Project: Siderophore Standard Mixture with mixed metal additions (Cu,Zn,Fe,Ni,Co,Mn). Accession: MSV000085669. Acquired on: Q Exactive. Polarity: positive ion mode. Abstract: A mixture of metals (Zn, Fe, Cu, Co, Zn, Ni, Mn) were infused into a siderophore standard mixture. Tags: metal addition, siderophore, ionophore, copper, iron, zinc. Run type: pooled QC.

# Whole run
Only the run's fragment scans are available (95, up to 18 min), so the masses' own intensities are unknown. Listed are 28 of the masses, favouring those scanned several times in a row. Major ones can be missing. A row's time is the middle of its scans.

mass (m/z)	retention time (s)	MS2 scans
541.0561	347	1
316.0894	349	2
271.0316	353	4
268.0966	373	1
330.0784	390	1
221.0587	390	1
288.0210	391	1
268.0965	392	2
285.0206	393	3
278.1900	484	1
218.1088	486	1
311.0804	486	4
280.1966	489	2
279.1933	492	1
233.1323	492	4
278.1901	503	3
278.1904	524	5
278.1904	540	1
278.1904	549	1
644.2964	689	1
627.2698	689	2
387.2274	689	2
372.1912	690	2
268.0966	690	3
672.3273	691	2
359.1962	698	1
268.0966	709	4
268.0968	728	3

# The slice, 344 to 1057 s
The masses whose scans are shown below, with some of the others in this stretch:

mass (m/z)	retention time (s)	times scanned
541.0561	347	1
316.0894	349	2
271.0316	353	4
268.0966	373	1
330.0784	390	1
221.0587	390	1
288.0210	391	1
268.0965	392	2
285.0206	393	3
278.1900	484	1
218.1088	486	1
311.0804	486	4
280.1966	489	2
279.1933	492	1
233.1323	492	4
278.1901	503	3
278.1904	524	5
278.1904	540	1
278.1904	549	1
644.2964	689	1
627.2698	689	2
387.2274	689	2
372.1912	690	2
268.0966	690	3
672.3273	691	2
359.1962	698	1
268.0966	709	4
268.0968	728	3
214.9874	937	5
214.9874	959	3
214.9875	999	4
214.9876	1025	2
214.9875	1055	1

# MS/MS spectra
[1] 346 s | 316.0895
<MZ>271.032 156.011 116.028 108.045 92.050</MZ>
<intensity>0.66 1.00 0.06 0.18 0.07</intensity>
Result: Losses from the precursor: C2H7N to 271.032. Fragments with one fitting formula: 108.045 C6H6NO+, 92.050 C6H6N+.

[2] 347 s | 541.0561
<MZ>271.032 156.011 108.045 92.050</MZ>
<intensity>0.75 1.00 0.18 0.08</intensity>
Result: Possibly a dimer of the ion at 271.032. Fragments with one fitting formula: 108.045 C6H6NO+, 92.050 C6H6N+.

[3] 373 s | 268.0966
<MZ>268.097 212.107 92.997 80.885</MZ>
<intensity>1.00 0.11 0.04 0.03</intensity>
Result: Ion formula C16H14NO3+; adduct and structure open. Estimated probability 0.96.
Assigned peaks: 212.107 = C14H14NO+ (loss of C2O2); 268.097 = C16H14NO3+ precursor

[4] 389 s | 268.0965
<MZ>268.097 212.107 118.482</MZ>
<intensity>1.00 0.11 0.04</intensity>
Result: Best ion formula, uncertain: C16H14NO3+. This scan alone may not settle the call. Estimated probability 0.87.
Assigned peaks: 212.107 = C14H14NO+ (loss of C2O2); 268.097 = C16H14NO3+ precursor

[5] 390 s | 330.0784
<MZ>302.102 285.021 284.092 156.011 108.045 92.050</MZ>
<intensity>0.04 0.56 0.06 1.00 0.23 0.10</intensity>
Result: Losses from the precursor: C2H7N to 285.021. Ranked ion formulas (unconfirmed): C9H20N3O6S2+, score 0.51. If right, neutral C9H19N3O6S2, [M+H]+. Under C9H20N3O6S2+: assigned product ions: 285.021 C7H13N2O6S2+, 284.092 C8H18N3O6S+, 156.011 C6H6NO2S+, 108.045 C6H6NO+, 92.050 C6H6N+.

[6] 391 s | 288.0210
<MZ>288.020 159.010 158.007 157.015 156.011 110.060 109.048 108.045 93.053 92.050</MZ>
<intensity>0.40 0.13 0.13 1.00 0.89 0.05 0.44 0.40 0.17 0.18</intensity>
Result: Tentatively Cc1onc(NS(=O)(=O)c2ccc(N)cc2)c1Cl (C10H10ClN3O3S, [M+H]+). Estimated probability 0.65.
Chance of each structure for C10H10ClN3O3S [M+H]+: 0.65 Cc1onc(NS(=O)(=O)c2ccc(N)cc2)c1Cl; 0.35 none of these
Assigned peaks: 92.050 = C6H6N+; 108.045 = C6H6NO+; 110.060 = C6H8NO+; 156.011 = C6H6NO2S+; 159.010 = C4H5N3O2S+•; 288.020 = C10H11ClN3O3S+ precursor

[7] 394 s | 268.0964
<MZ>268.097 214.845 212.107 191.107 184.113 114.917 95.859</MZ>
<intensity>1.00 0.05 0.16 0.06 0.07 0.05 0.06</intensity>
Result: Best ion formula, uncertain: C16H14NO3+. Estimated probability 0.89. Class: Coumarins and derivatives.
Assigned peaks: 184.113 = C13H14N+ (loss of C3O3); 212.107 = C14H14NO+ (loss of C2O2); 268.097 = C16H14NO3+ precursor

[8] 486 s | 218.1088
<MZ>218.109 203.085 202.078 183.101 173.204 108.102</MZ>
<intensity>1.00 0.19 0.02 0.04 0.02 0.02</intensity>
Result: Best ion formula, uncertain: C12H13FN3+. Estimated probability 0.58.
Assigned peaks: 202.078 = C11H9FN3+ (loss of CH4); 203.085 = C11H10FN3+•; 218.109 = C12H13FN3+ precursor

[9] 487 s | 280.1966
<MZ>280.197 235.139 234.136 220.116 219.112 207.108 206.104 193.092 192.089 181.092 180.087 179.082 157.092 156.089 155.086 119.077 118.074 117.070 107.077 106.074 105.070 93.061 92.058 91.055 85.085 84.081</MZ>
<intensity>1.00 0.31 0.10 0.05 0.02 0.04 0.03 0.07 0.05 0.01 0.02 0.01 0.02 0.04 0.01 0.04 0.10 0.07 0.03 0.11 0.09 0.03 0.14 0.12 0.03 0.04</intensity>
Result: Best ion formula, uncertain: C20H24N+. The selected precursor is its M+2 isotope peak.

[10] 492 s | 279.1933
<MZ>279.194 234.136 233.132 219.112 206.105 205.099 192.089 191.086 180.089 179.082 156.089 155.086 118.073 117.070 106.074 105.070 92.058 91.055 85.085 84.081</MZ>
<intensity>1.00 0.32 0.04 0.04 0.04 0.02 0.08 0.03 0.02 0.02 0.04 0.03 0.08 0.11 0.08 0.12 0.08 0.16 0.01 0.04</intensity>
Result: Best ion formula, uncertain: C20H24N+. The selected precursor is its M+1 isotope peak.

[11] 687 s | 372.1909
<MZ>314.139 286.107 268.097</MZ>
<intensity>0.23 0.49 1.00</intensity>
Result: Ranked ion formulas (unconfirmed): C20H26N3O4+, score 0.17.

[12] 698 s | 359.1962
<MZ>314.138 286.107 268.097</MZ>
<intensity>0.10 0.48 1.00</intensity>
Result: Best ion formula, uncertain: C20H27N2O4+. Much of the strong signal is not assigned to this ion.

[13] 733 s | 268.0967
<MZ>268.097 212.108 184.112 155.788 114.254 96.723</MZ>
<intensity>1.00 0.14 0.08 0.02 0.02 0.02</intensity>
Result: Ion formula C16H14NO3+; adduct and structure open. Estimated probability 0.95.
Assigned peaks: 184.112 = C13H14N+ (loss of C3O3); 212.108 = C14H14NO+ (loss of C2O2); 268.097 = C16H14NO3+ precursor

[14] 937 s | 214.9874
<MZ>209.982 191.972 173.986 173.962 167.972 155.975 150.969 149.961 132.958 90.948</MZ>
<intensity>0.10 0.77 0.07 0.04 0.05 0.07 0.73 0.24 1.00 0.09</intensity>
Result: Reads as inorganic or metal-containing ion. Estimated probability 0.80.

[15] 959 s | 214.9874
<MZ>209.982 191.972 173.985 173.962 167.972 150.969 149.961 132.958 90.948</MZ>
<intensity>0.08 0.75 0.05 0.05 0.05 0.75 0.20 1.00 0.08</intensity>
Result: Reads as inorganic or metal-containing ion. Estimated probability 0.80.

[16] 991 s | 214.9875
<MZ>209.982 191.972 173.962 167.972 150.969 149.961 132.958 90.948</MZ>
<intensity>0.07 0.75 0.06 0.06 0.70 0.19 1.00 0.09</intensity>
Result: Reads as inorganic or metal-containing ion. Estimated probability 0.80.

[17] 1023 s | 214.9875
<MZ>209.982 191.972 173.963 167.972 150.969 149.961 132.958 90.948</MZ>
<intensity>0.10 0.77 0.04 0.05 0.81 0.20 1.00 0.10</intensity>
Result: Reads as inorganic or metal-containing ion. Estimated probability 0.80.

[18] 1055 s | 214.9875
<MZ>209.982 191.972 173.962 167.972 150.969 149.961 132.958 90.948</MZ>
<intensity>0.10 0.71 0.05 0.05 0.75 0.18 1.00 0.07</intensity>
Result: Reads as inorganic or metal-containing ion. Estimated probability 0.80.

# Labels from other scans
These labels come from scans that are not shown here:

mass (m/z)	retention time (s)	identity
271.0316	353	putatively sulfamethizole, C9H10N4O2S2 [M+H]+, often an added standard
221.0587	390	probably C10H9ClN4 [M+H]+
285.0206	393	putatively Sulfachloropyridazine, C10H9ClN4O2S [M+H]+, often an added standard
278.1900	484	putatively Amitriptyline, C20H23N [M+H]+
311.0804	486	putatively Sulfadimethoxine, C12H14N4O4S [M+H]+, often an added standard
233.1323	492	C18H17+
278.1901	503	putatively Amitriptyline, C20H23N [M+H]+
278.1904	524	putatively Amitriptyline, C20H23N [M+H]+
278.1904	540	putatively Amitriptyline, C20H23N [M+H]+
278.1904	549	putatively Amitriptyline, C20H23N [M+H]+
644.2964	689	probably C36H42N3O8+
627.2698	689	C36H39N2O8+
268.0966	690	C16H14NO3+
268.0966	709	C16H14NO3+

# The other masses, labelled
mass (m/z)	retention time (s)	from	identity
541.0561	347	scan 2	unassigned
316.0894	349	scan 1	unassigned
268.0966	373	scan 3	C16H14NO3+
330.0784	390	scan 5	unassigned
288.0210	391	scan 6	tentatively Cc1onc(NS(=O)(=O)c2ccc(N)cc2)c1Cl, C10H10ClN3O3S [M+H]+, often an added standard
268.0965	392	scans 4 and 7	tentatively C16H14NO3+
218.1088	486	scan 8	tentatively C12H13FN3+
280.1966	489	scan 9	perhaps an isotope peak of C20H24N+
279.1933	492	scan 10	perhaps an isotope peak of C20H24N+
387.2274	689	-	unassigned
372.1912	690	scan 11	unassigned
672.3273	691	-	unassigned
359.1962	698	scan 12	tentatively C20H27N2O4+ (the spectrum may be mixed)
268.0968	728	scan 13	C16H14NO3+
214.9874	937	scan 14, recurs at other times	probably an inorganic or metal-containing ion (perhaps background, or a peak's tail)
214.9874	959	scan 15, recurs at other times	probably an inorganic or metal-containing ion (perhaps background, or a peak's tail)
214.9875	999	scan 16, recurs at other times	probably an inorganic or metal-containing ion (perhaps background, or a peak's tail)
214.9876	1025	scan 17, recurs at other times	probably an inorganic or metal-containing ion (perhaps background, or a peak's tail)
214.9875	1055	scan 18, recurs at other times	probably an inorganic or metal-containing ion (perhaps background, or a peak's tail)